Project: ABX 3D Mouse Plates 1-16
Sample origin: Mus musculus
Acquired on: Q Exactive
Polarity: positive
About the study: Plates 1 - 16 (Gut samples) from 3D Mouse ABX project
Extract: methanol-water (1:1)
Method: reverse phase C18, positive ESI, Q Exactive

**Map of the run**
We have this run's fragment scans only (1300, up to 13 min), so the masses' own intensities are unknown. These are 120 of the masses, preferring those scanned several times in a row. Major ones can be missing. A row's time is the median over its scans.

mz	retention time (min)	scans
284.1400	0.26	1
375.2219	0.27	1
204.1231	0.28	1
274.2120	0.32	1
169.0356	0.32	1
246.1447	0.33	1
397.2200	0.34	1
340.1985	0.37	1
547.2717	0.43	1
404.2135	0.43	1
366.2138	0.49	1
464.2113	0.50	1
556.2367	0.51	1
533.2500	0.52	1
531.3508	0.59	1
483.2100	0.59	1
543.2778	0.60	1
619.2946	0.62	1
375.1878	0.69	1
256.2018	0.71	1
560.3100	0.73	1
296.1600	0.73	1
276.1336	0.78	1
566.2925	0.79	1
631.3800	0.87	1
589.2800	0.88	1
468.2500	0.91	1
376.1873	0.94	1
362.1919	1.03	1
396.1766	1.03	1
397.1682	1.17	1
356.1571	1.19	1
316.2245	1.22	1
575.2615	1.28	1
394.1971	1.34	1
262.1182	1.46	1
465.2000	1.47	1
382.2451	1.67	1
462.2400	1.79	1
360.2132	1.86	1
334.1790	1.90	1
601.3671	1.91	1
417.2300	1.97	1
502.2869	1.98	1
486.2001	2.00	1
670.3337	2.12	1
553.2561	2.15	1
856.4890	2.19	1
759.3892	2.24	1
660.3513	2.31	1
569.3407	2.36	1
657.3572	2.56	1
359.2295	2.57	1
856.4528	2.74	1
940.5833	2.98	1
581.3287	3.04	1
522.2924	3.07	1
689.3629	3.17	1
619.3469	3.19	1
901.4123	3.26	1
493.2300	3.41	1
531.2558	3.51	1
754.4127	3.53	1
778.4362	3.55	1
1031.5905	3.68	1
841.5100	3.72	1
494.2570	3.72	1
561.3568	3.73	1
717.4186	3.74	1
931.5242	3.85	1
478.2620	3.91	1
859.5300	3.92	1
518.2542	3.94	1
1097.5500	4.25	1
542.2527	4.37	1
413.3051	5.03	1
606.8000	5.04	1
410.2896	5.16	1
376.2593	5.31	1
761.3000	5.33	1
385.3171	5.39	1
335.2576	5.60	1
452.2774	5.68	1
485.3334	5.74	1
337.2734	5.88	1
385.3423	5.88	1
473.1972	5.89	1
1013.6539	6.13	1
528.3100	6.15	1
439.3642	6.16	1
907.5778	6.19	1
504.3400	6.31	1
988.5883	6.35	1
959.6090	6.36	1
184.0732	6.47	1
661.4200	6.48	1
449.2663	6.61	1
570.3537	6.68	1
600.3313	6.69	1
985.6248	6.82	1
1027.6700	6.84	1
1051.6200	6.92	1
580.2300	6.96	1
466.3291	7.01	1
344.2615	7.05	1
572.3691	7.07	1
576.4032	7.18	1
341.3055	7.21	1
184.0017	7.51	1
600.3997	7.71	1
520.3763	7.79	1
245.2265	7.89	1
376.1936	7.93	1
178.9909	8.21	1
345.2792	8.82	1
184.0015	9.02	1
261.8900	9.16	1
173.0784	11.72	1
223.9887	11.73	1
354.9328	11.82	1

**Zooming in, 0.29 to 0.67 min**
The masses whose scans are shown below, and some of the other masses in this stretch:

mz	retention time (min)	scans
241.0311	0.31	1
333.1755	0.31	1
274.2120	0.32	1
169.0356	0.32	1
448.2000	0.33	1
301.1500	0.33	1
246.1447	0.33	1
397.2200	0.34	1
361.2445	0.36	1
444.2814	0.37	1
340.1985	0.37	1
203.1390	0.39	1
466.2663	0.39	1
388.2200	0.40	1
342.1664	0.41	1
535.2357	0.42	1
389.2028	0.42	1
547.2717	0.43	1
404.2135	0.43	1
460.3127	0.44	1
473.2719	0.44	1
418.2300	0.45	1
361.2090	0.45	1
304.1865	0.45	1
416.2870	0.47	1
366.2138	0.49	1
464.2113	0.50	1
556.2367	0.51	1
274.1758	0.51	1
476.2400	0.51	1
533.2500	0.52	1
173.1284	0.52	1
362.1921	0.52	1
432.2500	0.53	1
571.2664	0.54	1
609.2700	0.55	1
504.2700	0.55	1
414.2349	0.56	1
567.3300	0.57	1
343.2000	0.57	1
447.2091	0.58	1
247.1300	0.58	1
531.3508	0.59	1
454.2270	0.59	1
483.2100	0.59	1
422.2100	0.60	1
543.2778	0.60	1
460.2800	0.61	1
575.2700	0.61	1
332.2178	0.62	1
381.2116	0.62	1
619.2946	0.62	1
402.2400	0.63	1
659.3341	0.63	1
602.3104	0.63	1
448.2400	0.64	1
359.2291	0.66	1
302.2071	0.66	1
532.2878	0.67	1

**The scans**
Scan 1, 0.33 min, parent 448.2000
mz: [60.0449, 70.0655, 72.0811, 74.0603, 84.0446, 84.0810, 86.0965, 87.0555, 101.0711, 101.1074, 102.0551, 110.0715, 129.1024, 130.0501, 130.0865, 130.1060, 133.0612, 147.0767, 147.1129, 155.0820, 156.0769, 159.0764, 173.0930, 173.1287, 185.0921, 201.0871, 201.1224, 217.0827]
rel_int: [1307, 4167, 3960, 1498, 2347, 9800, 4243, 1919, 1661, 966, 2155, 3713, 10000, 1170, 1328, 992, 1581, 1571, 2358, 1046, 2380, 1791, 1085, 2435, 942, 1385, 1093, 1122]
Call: Small ions: 173.1287 C8H17N2O2+, 159.0764 C6H11N2O3+, 156.0769 C6H10N3O2+, 155.0820 C7H11N2O2+, 147.1129 C6H15N2O2+, 147.0767 C5H11N2O3+, 130.0865 C6H12NO2+, 130.0501 C5H8NO3+, 110.0715 C5H8N3+, 102.0551 C4H8NO2+, 101.1074 C5H13N2+, 101.0711 C4H9N2O+, 87.0555 C3H7N2O+, 86.0965 C5H12N+, 84.0810 C5H10N+, 84.0446 C4H6NO+, 74.0603 C3H8NO+, 72.0811 C4H10N+, 70.0655 C4H8N+, 60.0449 C2H6NO+. Often a marker: 110.0715 (histidine immonium), 86.0965 (leucine or isoleucine immonium), 84.0810 (lysine or pipecolate immonium); isomers are possible. Tentative formulas, best first: C23H31ClN3O4+ 0.24. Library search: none.

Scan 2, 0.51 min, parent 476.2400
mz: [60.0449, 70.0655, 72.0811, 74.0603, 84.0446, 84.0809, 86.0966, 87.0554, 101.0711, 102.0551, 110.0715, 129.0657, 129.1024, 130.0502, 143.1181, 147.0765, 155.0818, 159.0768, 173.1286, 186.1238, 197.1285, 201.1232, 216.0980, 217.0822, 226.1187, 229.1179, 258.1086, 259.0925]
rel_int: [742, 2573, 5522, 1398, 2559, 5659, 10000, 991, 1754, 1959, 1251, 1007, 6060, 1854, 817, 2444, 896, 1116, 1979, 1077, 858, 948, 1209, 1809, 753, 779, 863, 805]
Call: Small ions: 173.1286 C8H17N2O2+, 159.0768 C6H11N2O3+, 155.0818 C7H11N2O2+, 147.0765 C5H11N2O3+, 143.1181 C7H15N2O+, 130.0502 C5H8NO3+, 129.0657 C5H9N2O2+, 110.0715 C5H8N3+, 102.0551 C4H8NO2+, 101.0711 C4H9N2O+, 87.0554 C3H7N2O+, 86.0966 C5H12N+, 84.0809 C5H10N+, 84.0446 C4H6NO+, 74.0603 C3H8NO+, 72.0811 C4H10N+, 70.0655 C4H8N+, 60.0449 C2H6NO+. Often a marker: 86.0966 (leucine or isoleucine immonium), 84.0809 (lysine or pipecolate immonium), 84.0446 (glutamate or glutamine fragment); isomers are possible. Tentative formulas, best first: C24H34N3O7+ 0.09. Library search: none.

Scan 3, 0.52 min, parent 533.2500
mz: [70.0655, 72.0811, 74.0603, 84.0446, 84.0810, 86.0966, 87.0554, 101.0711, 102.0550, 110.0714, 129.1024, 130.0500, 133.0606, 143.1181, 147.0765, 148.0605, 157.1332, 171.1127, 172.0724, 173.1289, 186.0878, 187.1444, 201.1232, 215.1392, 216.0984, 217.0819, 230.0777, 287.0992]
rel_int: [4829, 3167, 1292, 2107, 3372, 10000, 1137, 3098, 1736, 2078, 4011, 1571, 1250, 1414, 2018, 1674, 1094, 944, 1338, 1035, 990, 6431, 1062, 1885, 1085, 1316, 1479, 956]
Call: Small ions: 173.1289 C8H17N2O2+, 171.1127 C8H15N2O2+, 148.0605 C5H10NO4+, 147.0765 C5H11N2O3+, 143.1181 C7H15N2O+, 130.0500 C5H8NO3+, 110.0714 C5H8N3+, 102.0550 C4H8NO2+, 101.0711 C4H9N2O+, 87.0554 C3H7N2O+, 86.0966 C5H12N+, 84.0810 C5H10N+, 84.0446 C4H6NO+, 74.0603 C3H8NO+, 72.0811 C4H10N+, 70.0655 C4H8N+. Often a marker: 110.0714 (histidine immonium), 86.0966 (leucine or isoleucine immonium), 84.0810 (lysine or pipecolate immonium); isomers are possible. No formula scored well. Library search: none.

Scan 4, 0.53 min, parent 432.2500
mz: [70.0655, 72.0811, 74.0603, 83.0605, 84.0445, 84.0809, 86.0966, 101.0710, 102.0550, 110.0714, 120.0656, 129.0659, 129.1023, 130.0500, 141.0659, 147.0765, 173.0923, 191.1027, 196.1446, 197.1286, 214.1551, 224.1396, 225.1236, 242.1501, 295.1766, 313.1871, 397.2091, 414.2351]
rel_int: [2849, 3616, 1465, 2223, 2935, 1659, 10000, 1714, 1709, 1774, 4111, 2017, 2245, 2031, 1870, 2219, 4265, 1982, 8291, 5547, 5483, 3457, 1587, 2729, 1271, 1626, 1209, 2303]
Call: Small ions: 173.0923 C7H13N2O3+, 147.0765 C5H11N2O3+, 141.0659 C6H9N2O2+, 130.0500 C5H8NO3+, 129.0659 C5H9N2O2+, 120.0656 C4H10NO3+, 110.0714 C5H8N3+, 102.0550 C4H8NO2+, 101.0710 C4H9N2O+, 86.0966 C5H12N+, 84.0809 C5H10N+, 84.0445 C4H6NO+, 83.0605 C4H7N2+, 74.0603 C3H8NO+, 72.0811 C4H10N+, 70.0655 C4H8N+. Often a marker: 110.0714 (histidine immonium), 86.0966 (leucine or isoleucine immonium), 84.0809 (lysine or pipecolate immonium); isomers are possible. Tentative formulas, best first: C23H34N3O5+ 0.11. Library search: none.

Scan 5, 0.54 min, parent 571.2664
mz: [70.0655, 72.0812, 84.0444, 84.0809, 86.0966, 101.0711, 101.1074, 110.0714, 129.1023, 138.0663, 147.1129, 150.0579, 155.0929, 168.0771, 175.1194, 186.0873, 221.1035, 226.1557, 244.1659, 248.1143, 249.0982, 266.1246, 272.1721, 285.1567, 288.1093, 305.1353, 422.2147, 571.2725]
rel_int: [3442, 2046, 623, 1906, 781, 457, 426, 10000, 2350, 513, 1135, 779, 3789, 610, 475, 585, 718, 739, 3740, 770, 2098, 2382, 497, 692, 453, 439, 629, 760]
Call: Likely CSCCC(NC(=O)C(NC(=O)CNC(=O)C(CCC(N)=O)NC(=O)C(N)Cc1cnc[nH]1)C(C)C)C(=O)O or a close isomer (C23H38N8O7S, [M+H]+).
Assigned peaks: 70.0655 = C4H8N+; 72.0812 = C4H10N+; 84.0444 = C4H6NO+; 84.0809 = C5H10N+; 86.0966 = C5H12N+; 101.0711 = C4H9N2O+; 101.1074 = C5H13N2+; 110.0714 = C5H8N3+; 138.0663 = C6H8N3O+; 147.1129 = C6H15N2O2+; 150.0579 = C5H12NO2S+; 155.0929 = C6H11N4O+; 168.0771 = C7H10N3O2+; 175.1194 = C6H15N4O2+; 186.0873 = C7H12N3O3+; 221.1035 = C10H13N4O2+; 226.1557 = C11H20N3O2+; 244.1659 = C11H22N3O3+; 248.1143 = C11H14N5O2+; 272.1721 = C11H22N5O3+; 422.2147 = C18H28N7O5+; 571.2725 = C23H39N8O7S+ (precursor)

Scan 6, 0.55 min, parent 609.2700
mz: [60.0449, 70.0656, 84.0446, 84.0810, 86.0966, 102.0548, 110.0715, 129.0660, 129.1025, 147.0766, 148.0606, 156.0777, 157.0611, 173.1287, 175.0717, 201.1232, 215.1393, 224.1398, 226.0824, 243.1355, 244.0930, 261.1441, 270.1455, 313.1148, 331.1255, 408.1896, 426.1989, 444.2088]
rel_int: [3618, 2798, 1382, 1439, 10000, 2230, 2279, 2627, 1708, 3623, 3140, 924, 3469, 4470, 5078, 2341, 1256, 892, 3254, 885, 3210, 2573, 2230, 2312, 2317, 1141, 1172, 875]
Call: Ion C23H41N6O13+, likely [M+H]+ of C23H40N6O13; structure open.
Assigned peaks: 60.0449 = C2H6NO+; 70.0656 = C4H8N+; 84.0446 = C4H6NO+; 84.0810 = C5H10N+; 86.0966 = C5H12N+; 102.0548 = C4H8NO2+; 110.0715 = C5H8N3+; 129.0660 = C5H9N2O2+; 147.0766 = C5H11N2O3+; 148.0606 = C5H10NO4+; 156.0777 = C6H10N3O2+; 157.0611 = C6H9N2O3+; 173.1287 = C8H17N2O2+; 175.0717 = C6H11N2O4+; 201.1232 = C9H17N2O3+; 215.1393 = C10H19N2O3+; 224.1398 = C11H18N3O2+; 226.0824 = C9H12N3O4+; 243.1355 = C12H15N6+; 244.0930 = C9H14N3O5+; 261.1441 = C11H21N2O5+; 270.1455 = C12H20N3O4+; 313.1148 = C12H17N4O6+; 331.1255 = C12H19N4O7+; 408.1896 = C20H28N2O7+•
Candidates for C23H40N6O13 [M+H]+, with the chance of each: CC(C)CC(NC(=O)C(CO)NC(=O)C(CO)NC(=O)C(CO)NC(=O)C(N)CO)C(=O)NC(CCC(=O)O)C(=O)O (in silico), p=0.16; none of these, p=0.84

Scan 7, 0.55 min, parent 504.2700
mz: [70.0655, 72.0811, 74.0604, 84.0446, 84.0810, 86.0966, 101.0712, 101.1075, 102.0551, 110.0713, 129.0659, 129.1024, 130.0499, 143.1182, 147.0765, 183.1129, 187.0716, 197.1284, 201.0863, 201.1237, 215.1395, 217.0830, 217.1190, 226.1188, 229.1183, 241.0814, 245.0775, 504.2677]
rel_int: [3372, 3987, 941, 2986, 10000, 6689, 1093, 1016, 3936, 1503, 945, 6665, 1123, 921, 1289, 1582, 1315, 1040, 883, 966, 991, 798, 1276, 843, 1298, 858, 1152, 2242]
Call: Small ions: 147.0765 C5H11N2O3+, 143.1182 C7H15N2O+, 130.0499 C5H8NO3+, 129.0659 C5H9N2O2+, 110.0713 C5H8N3+, 102.0551 C4H8NO2+, 101.1075 C5H13N2+, 101.0712 C4H9N2O+, 86.0966 C5H12N+, 84.0810 C5H10N+, 84.0446 C4H6NO+, 74.0604 C3H8NO+, 72.0811 C4H10N+, 70.0655 C4H8N+. Often a marker: 110.0713 (histidine immonium), 86.0966 (leucine or isoleucine immonium), 84.0810 (lysine or pipecolate immonium); isomers are possible. Tentative formulas, best first: C26H38N3O7+ 0.44. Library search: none.

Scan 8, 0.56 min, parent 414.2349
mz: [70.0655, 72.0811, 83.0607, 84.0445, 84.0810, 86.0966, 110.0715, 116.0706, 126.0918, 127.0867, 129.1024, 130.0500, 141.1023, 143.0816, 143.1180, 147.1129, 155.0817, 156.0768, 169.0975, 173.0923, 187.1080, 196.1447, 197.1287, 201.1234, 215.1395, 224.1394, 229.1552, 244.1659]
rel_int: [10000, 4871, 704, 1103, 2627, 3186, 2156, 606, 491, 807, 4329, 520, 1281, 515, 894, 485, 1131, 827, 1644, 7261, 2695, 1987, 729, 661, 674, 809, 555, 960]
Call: Ion formula probably C18H32N5O6+.
Assigned peaks: 70.0655 = C4H8N+; 72.0811 = C4H10N+; 83.0607 = C4H7N2+; 84.0445 = C4H6NO+; 84.0810 = C5H10N+; 86.0966 = C5H12N+; 110.0715 = C5H8N3+; 116.0706 = C5H10NO2+; 126.0918 = C7H12NO+; 127.0867 = C6H11N2O+; 130.0500 = C5H8NO3+; 141.1023 = C7H13N2O+; 143.0816 = C6H11N2O2+; 143.1180 = C7H15N2O+; 147.1129 = C6H15N2O2+; 155.0817 = C7H11N2O2+; 156.0768 = C6H10N3O2+; 169.0975 = C8H13N2O2+; 173.0923 = C7H13N2O3+; 187.1080 = C8H15N2O3+; 196.1447 = C10H18N3O+; 197.1287 = C10H17N2O2+; 201.1234 = C9H17N2O3+; 215.1395 = C10H19N2O3+; 224.1394 = C11H18N3O2+; 229.1552 = C11H21N2O3+; 244.1659 = C11H22N3O3+

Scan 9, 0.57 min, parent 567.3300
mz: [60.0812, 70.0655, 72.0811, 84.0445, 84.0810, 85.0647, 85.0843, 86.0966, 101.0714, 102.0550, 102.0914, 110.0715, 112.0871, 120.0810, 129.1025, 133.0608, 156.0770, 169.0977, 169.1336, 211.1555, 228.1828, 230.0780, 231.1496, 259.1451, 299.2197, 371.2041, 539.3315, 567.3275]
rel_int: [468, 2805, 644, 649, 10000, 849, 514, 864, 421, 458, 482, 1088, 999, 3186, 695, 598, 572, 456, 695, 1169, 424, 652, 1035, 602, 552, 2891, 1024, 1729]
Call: Small ions: 169.1336 C9H17N2O+, 156.0770 C6H10N3O2+, 120.0810 C8H10N+, 112.0871 C5H10N3+, 110.0715 C5H8N3+, 86.0966 C5H12N+, 85.0647 C5H9O+, 84.0810 C5H10N+, 84.0445 C4H6NO+, 72.0811 C4H10N+, 70.0655 C4H8N+. Often a marker: 120.0810 (phenylalanine immonium), 84.0810 (lysine or pipecolate immonium), 70.0655 (proline immonium); isomers are possible. No formula scored well. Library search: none.

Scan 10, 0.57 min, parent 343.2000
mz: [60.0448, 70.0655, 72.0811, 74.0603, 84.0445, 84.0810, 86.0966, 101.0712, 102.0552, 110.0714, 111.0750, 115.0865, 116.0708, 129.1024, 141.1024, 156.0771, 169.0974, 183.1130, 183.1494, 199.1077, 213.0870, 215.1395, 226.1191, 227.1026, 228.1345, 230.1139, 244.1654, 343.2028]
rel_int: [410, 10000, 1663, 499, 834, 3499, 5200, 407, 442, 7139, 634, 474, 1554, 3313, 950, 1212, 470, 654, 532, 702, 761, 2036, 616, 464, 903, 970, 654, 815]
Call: Small ions: 141.1024 C7H13N2O+, 116.0708 C5H10NO2+, 110.0714 C5H8N3+, 86.0966 C5H12N+, 84.0810 C5H10N+, 84.0445 C4H6NO+, 72.0811 C4H10N+, 70.0655 C4H8N+. Often a marker: 110.0714 (histidine immonium), 86.0966 (leucine or isoleucine immonium), 84.0810 (lysine or pipecolate immonium); isomers are possible. No formula scored well. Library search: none.

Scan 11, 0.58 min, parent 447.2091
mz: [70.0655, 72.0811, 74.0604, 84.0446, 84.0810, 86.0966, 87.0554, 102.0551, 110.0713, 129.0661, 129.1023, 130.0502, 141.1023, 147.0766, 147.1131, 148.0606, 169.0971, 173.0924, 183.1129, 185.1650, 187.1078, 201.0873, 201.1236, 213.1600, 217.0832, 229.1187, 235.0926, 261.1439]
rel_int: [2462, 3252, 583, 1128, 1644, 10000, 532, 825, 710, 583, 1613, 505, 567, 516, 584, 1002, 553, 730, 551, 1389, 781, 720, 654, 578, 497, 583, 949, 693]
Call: Ion formula probably C18H31N4O9+.
Assigned peaks: 70.0655 = C4H8N+; 72.0811 = C4H10N+; 74.0604 = C3H8NO+; 84.0446 = C4H6NO+; 84.0810 = C5H10N+; 86.0966 = C5H12N+; 87.0554 = C3H7N2O+; 102.0551 = C4H8NO2+; 110.0713 = C5H8N3+; 129.0661 = C5H9N2O2+; 130.0502 = C5H8NO3+; 141.1023 = C7H13N2O+; 147.0766 = C5H11N2O3+; 147.1131 = C6H15N2O2+; 148.0606 = C5H10NO4+; 169.0971 = C8H13N2O2+; 173.0924 = C7H13N2O3+; 183.1129 = C9H15N2O2+; 185.1650 = C10H21N2O+; 187.1078 = C8H15N2O3+; 201.0873 = C8H13N2O4+; 201.1236 = C9H17N2O3+; 213.1600 = C11H21N2O2+; 229.1187 = C10H17N2O4+; 235.0926 = C8H15N2O6+; 261.1439 = C11H21N2O5+

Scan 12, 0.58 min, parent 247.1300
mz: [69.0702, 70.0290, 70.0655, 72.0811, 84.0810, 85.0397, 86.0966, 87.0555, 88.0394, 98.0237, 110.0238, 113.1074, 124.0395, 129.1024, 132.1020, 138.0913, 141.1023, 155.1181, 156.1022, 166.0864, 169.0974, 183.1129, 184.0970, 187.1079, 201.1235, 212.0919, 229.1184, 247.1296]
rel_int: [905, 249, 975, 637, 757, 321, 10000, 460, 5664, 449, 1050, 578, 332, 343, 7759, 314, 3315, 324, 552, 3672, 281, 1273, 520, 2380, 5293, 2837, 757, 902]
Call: Ion formula probably C10H19N2O5+. A better scan would help confirm this.
Assigned peaks: 69.0702 = C5H9+; 70.0655 = C4H8N+; 72.0811 = C4H10N+; 84.0810 = C5H10N+; 86.0966 = C5H12N+; 87.0555 = C3H7N2O+; 88.0394 = C3H6NO2+; 98.0237 = C4H4NO2+; 110.0238 = C5H4NO2+; 113.1074 = C6H13N2+; 132.1020 = C6H14NO2+; 141.1023 = C7H13N2O+; 156.1022 = C8H14NO2+ loss of C2H5NO3; 166.0864 = C9H12NO2+; 183.1129 = C9H15N2O2+ loss of CH2O2 + H2O; 184.0970 = C9H14NO3+ loss of CH5NO2; 187.1079 = C8H15N2O3+ loss of C2H4O2; 201.1235 = C9H17N2O3+ loss of CH2O2; 212.0919 = C10H14NO4+ loss of H2O + NH3; 229.1184 = C10H17N2O4+ loss of H2O; 247.1296 = C10H19N2O5+ (precursor)
Candidates for C10H18N2O5 [M+H]+, with the chance of each: aspartylleucine, CC(C)CC(NC(=O)C(N)CC(=O)O)C(=O)O, p=0.16; Asp-Ile, CCC(C)C(NC(=O)C(N)CC(=O)O)C(=O)O, p=0.13; none of these, p=0.71

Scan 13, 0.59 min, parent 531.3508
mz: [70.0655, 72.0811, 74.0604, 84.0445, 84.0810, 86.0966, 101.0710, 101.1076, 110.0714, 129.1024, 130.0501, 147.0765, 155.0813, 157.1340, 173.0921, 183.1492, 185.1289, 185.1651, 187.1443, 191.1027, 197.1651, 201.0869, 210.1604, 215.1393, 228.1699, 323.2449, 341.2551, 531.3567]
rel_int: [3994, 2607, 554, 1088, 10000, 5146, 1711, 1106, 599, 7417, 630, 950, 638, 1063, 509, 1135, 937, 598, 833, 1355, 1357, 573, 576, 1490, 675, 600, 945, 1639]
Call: Ion C24H47N6O7+, likely [M+H]+ of C24H46N6O7; structure open. Likely class: Carboxylic acids and derivatives.
Assigned peaks: 70.0655 = C4H8N+; 72.0811 = C4H10N+; 74.0604 = C3H8NO+; 84.0445 = C4H6NO+; 84.0810 = C5H10N+; 86.0966 = C5H12N+; 101.0710 = C4H9N2O+; 101.1076 = C5H13N2+; 110.0714 = C5H8N3+; 130.0501 = C5H8NO3+; 147.0765 = C5H11N2O3+; 155.0813 = C7H11N2O2+; 157.1340 = C8H17N2O+; 173.0921 = C7H13N2O3+; 183.1492 = C10H19N2O+; 185.1289 = C9H17N2O2+; 185.1651 = C10H21N2O+; 187.1443 = C9H19N2O2+; 191.1027 = C7H15N2O4+; 197.1651 = C11H21N2O+; 201.0869 = C8H13N2O4+; 210.1604 = C11H20N3O+; 215.1393 = C10H19N2O3+; 323.2449 = C17H31N4O2+; 341.2551 = C17H33N4O3+; 531.3567 = C24H47N6O7+ (precursor)

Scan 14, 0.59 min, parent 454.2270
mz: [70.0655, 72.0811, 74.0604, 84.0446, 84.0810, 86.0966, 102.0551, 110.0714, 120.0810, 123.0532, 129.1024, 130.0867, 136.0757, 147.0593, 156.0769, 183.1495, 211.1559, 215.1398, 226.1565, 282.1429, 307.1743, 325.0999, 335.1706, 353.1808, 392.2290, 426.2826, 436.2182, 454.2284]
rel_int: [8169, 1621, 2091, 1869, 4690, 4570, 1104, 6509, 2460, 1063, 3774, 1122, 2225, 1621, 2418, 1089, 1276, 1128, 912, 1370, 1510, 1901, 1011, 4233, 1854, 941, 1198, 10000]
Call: Ion formula probably C18H33N5NaO7+.
Assigned peaks: 70.0655 = C4H8N+; 72.0811 = C4H10N+; 74.0604 = C3H8NO+; 84.0446 = C4H6NO+; 84.0810 = C5H10N+; 86.0966 = C5H12N+; 102.0551 = C4H8NO2+; 110.0714 = C5H8N3+; 120.0810 = C8H10N+; 123.0532 = C4H8N2NaO+; 130.0867 = C6H12NO2+; 136.0757 = C8H10NO+; 156.0769 = C6H10N3O2+; 183.1495 = C10H19N2O+; 211.1559 = C10H19N4O+; 215.1398 = C10H19N2O3+; 226.1565 = C14H21NNa+; 282.1429 = C11H21N3NaO4+; 353.1808 = C14H26N4NaO5+; 436.2182 = C18H31N5NaO6+ loss of H2O; 454.2284 = C18H33N5NaO7+ (precursor)
Candidates for C18H33N5O7 [M+Na]+, with the chance of each: CC(C)CC(NC(=O)C(N)CCC(N)=O)C(=O)NC(C)C(=O)NC(C(=O)O)C(C)O (in silico), p=0.09; CCC(C)C(NC(=O)C(N)CCC(N)=O)C(=O)NC(C)C(=O)NC(C(=O)O)C(C)O (in silico), p=0.04; none of these, p=0.87

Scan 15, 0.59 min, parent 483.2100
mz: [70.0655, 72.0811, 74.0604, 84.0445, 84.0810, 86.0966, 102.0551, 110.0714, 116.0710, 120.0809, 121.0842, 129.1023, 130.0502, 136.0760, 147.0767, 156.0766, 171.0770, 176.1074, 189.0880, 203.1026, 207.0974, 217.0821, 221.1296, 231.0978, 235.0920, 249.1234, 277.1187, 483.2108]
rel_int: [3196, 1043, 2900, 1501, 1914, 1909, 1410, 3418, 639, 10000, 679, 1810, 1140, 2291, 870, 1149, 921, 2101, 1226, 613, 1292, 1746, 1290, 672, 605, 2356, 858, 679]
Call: Ion C21H31N4O9+, likely [M+H]+ of C21H30N4O9; structure open. Likely class: Polypeptides.
Assigned peaks: 70.0655 = C4H8N+; 72.0811 = C4H10N+; 74.0604 = C3H8NO+; 84.0445 = C4H6NO+; 84.0810 = C5H10N+; 86.0966 = C5H12N+; 102.0551 = C4H8NO2+; 110.0714 = C5H8N3+; 116.0710 = C5H10NO2+; 120.0809 = C8H10N+; 130.0502 = C5H8NO3+; 136.0760 = C8H10NO+; 147.0767 = C5H11N2O3+; 156.0766 = C6H10N3O2+; 171.0770 = C7H11N2O3+; 176.1074 = C11H14NO+; 189.0880 = C7H13N2O4+; 203.1026 = C8H15N2O4+; 207.0974 = C7H15N2O5+; 217.0821 = C8H13N2O5+; 221.1296 = C12H17N2O2+; 231.0978 = C9H15N2O5+; 235.0920 = C8H15N2O6+; 249.1234 = C13H17N2O3+; 277.1187 = C14H17N2O4+; 483.2108 = C21H31N4O9+ (precursor)
Candidates for C21H30N4O9 [M+H]+, with the chance of each: CC(O)C(NC(=O)C(CCC(=O)O)NC(=O)C(N)Cc1ccccc1)C(=O)NC(CO)C(=O)O (in silico), p=0.09; CC(O)C(NC(=O)C(N)Cc1ccccc1)C(=O)NC(CCC(=O)O)C(=O)NC(CO)C(=O)O (in silico), p=0.05; none of these, p=0.86

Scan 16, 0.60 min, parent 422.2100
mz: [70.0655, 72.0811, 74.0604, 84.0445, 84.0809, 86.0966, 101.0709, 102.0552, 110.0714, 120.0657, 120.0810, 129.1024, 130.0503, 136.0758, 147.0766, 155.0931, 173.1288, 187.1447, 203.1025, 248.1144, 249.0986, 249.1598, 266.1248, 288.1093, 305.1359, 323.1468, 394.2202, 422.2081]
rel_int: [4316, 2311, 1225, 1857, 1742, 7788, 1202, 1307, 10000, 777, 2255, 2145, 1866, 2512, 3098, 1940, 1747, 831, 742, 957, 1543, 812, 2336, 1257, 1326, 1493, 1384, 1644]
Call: Small ions: 173.1288 C8H17N2O2+, 155.0931 C6H11N4O+, 147.0766 C5H11N2O3+, 136.0758 C8H10NO+, 130.0503 C5H8NO3+, 120.0810 C8H10N+, 120.0657 C4H10NO3+, 110.0714 C5H8N3+, 102.0552 C4H8NO2+, 101.0709 C4H9N2O+, 86.0966 C5H12N+, 84.0809 C5H10N+, 84.0445 C4H6NO+, 74.0604 C3H8NO+, 72.0811 C4H10N+, 70.0655 C4H8N+. Often a marker: 136.0758 (tyrosine immonium), 120.0810 (phenylalanine immonium), 110.0714 (histidine immonium); isomers are possible. No formula scored well. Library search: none.

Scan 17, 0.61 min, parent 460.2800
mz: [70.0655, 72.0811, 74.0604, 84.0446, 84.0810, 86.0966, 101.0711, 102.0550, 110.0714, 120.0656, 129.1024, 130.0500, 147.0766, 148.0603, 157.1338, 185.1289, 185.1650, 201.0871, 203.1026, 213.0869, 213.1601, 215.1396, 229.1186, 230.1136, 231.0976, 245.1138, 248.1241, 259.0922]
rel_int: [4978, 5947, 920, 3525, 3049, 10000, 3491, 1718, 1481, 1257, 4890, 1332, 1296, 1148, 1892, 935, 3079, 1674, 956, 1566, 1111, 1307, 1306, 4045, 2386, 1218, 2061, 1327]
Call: Ion formula probably C21H44NNaO6P+. The call may need more than this one scan.

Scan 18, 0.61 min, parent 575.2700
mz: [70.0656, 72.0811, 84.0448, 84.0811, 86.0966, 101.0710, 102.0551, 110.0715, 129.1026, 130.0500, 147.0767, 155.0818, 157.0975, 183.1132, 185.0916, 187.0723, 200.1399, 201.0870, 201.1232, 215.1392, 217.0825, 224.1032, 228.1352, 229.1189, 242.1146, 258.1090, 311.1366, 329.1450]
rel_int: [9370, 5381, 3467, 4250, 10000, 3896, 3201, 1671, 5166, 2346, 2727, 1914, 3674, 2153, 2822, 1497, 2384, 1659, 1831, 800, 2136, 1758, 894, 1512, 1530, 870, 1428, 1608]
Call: Small ions: 157.0975 C7H13N2O2+, 155.0818 C7H11N2O2+, 147.0767 C5H11N2O3+, 130.0500 C5H8NO3+, 110.0715 C5H8N3+, 102.0551 C4H8NO2+, 101.0710 C4H9N2O+, 86.0966 C5H12N+, 84.0811 C5H10N+, 84.0448 C4H6NO+, 72.0811 C4H10N+, 70.0656 C4H8N+. Often a marker: 110.0715 (histidine immonium), 86.0966 (leucine or isoleucine immonium), 84.0811 (lysine or pipecolate immonium); isomers are possible. No formula scored well. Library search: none.

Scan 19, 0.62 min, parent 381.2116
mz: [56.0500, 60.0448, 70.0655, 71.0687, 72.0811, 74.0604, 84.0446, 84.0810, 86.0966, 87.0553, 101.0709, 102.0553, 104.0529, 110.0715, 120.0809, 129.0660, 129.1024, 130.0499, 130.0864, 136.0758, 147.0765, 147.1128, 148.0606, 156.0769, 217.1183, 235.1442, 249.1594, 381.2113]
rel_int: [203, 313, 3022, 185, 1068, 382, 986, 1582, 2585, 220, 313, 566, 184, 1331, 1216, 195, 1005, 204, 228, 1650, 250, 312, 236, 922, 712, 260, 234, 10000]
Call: Small ions: 156.0769 C6H10N3O2+, 148.0606 C5H10NO4+, 147.1128 C6H15N2O2+, 147.0765 C5H11N2O3+, 136.0758 C8H10NO+, 130.0864 C6H12NO2+, 130.0499 C5H8NO3+, 129.0660 C5H9N2O2+, 120.0809 C8H10N+, 110.0715 C5H8N3+, 102.0553 C4H8NO2+, 101.0709 C4H9N2O+, 87.0553 C3H7N2O+, 86.0966 C5H12N+, 84.0810 C5H10N+, 84.0446 C4H6NO+, 74.0604 C3H8NO+, 72.0811 C4H10N+, 70.0655 C4H8N+, 60.0448 C2H6NO+, 56.0500 C3H6N+. Often a marker: 136.0758 (tyrosine immonium), 120.0809 (phenylalanine immonium), 110.0715 (histidine immonium); isomers are possible. No formula scored well. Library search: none.

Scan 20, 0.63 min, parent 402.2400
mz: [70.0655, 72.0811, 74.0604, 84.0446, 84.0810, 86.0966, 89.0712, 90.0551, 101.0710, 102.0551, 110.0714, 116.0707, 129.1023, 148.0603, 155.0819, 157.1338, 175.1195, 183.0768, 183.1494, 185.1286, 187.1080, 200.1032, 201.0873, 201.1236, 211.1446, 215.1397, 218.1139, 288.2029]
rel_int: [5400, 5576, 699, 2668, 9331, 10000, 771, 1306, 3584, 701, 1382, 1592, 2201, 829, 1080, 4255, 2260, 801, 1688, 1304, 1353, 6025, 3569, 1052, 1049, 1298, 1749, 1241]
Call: Small ions: 157.1338 C8H17N2O+, 155.0819 C7H11N2O2+, 116.0707 C5H10NO2+, 110.0714 C5H8N3+, 102.0551 C4H8NO2+, 101.0710 C4H9N2O+, 90.0551 C3H8NO2+, 89.0712 C3H9N2O+, 86.0966 C5H12N+, 84.0810 C5H10N+, 84.0446 C4H6NO+, 74.0604 C3H8NO+, 72.0811 C4H10N+, 70.0655 C4H8N+. Often a marker: 86.0966 (leucine or isoleucine immonium), 84.0810 (lysine or pipecolate immonium), 84.0446 (glutamate or glutamine fragment); isomers are possible. No formula scored well. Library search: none.

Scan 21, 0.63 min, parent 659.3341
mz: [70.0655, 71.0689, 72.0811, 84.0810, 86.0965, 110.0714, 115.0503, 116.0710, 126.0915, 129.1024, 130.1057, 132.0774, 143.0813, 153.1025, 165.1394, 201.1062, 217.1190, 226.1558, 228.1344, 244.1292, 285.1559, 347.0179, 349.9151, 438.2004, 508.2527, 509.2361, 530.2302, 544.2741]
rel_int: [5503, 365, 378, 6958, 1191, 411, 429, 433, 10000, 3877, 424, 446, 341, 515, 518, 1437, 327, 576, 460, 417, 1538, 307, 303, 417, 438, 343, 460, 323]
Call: Ion formula probably C27H47N8O11+. A better scan would help confirm this.
Assigned peaks: 70.0655 = C4H8N+; 84.0810 = C5H10N+; 86.0965 = C5H12N+; 110.0714 = C5H8N3+; 115.0503 = C4H7N2O2+; 116.0710 = C5H10NO2+; 126.0915 = C7H12NO+; 132.0774 = C4H10N3O2+; 153.1025 = C8H13N2O+; 165.1394 = C10H17N2+; 226.1558 = C11H20N3O2+; 228.1344 = C10H18N3O3+; 244.1292 = C10H18N3O4+

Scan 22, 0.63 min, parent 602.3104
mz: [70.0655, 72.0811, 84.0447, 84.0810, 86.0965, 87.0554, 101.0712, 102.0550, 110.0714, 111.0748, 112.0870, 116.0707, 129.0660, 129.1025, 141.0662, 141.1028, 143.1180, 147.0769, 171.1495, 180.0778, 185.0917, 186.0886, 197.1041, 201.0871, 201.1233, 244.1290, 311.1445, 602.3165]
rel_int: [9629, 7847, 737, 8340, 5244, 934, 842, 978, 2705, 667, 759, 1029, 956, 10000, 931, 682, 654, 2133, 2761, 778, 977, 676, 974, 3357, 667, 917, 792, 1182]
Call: Ion formula probably C28H48N3O9S+. The call may need more than this one scan.
Assigned peaks: 70.0655 = C4H8N+; 72.0811 = C4H10N+; 84.0447 = C4H6NO+; 84.0810 = C5H10N+; 86.0965 = C5H12N+; 87.0554 = C3H7N2O+; 101.0712 = C4H9N2O+; 102.0550 = C4H8NO2+; 110.0714 = C5H8N3+; 112.0870 = C5H10N3+; 116.0707 = C5H10NO2+; 129.0660 = C5H9N2O2+; 141.0662 = C6H9N2O2+; 141.1028 = C7H13N2O+; 143.1180 = C7H15N2O+; 147.0769 = C5H11N2O3+; 171.1495 = C9H19N2O+; 180.0778 = C8H10N3O2+; 185.0917 = C8H13N2O3+; 201.0871 = C8H13N2O4+; 201.1233 = C9H17N2O3+; 244.1290 = C10H18N3O4+; 602.3165 = C28H48N3O9S+ (precursor)

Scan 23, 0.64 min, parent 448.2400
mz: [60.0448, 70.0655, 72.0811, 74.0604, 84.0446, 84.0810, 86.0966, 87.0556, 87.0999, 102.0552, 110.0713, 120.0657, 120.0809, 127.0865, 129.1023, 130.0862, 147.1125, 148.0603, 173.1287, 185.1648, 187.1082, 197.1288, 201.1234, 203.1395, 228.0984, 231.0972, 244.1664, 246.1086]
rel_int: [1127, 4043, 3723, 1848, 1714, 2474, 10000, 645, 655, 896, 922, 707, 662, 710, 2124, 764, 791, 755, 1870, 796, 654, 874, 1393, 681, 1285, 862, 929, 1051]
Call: Small ions: 173.1287 C8H17N2O2+, 147.1125 C6H15N2O2+, 130.0862 C6H12NO2+, 127.0865 C6H11N2O+, 120.0809 C8H10N+, 120.0657 C4H10NO3+, 110.0713 C5H8N3+, 102.0552 C4H8NO2+, 87.0556 C3H7N2O+, 86.0966 C5H12N+, 84.0810 C5H10N+, 84.0446 C4H6NO+, 74.0604 C3H8NO+, 72.0811 C4H10N+, 70.0655 C4H8N+, 60.0448 C2H6NO+. Often a marker: 86.0966 (leucine or isoleucine immonium), 84.0810 (lysine or pipecolate immonium), 84.0446 (glutamate or glutamine fragment); isomers are possible. Tentative formulas, best first: C18H34N5O8+ 0.34. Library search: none.

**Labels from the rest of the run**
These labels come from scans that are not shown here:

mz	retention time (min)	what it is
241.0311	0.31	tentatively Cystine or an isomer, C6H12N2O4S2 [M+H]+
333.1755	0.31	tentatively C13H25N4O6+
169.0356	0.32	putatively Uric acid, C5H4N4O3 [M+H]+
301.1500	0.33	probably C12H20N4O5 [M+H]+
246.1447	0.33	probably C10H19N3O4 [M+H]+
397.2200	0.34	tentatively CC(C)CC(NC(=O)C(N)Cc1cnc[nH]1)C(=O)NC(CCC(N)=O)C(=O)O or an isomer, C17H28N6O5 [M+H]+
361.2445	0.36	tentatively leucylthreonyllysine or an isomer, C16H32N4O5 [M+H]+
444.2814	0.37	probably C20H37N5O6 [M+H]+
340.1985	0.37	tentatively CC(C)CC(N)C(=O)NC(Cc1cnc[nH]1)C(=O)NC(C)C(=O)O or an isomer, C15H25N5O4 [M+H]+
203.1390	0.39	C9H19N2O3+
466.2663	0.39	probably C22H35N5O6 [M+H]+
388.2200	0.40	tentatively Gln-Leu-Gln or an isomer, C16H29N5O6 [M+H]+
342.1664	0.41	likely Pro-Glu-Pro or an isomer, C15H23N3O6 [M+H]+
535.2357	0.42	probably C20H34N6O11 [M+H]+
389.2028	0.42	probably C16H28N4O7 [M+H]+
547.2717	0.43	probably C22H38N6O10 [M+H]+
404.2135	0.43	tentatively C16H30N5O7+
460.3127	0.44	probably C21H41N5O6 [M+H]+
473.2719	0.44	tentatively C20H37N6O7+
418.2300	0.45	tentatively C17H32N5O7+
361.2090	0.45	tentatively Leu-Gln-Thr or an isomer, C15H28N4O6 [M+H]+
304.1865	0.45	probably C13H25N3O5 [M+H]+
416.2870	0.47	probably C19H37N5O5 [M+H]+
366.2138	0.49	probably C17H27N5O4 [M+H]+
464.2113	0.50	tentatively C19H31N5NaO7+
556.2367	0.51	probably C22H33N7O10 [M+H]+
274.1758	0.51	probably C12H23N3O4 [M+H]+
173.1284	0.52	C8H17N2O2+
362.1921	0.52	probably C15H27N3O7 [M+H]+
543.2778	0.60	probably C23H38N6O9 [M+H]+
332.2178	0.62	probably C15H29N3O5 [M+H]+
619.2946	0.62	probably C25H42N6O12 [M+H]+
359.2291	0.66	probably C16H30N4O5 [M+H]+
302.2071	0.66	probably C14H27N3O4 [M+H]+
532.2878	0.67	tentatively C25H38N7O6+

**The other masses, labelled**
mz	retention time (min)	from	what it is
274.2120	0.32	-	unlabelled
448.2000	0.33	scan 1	unlabelled
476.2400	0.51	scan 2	unlabelled
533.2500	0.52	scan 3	unlabelled
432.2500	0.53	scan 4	unlabelled
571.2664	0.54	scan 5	likely CSCCC(NC(=O)C(NC(=O)CNC(=O)C(CCC(N)=O)NC(=O)C(N)Cc1cnc[nH]1)C(C)C)C(=O)O or an isomer, C23H38N8O7S [M+H]+
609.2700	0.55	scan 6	probably C23H40N6O13 [M+H]+
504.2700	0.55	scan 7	unlabelled
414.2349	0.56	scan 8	tentatively C18H32N5O6+
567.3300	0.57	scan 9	unlabelled
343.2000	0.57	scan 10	unlabelled
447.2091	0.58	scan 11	tentatively C18H31N4O9+
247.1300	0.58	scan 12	tentatively C10H19N2O5+
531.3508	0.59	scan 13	probably C24H46N6O7 [M+H]+
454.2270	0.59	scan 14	tentatively C18H33N5NaO7+
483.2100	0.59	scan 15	probably C21H30N4O9 [M+H]+
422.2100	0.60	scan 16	unlabelled
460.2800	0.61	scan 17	tentatively C21H44NNaO6P+
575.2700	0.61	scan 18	unlabelled
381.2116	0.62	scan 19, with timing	probably [M+Na]+ of the molecule that gives 359.2291 (C16H30N4O5)
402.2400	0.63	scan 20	unlabelled
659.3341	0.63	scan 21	tentatively C27H47N8O11+
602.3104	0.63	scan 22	tentatively C28H48N3O9S+
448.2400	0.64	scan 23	unlabelled

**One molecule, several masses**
- At 0.66 min, 2 masses probably come from one molecule, C16H30N4O5: 359.2291 [M+H]+ and 381.2116 [M+Na]+.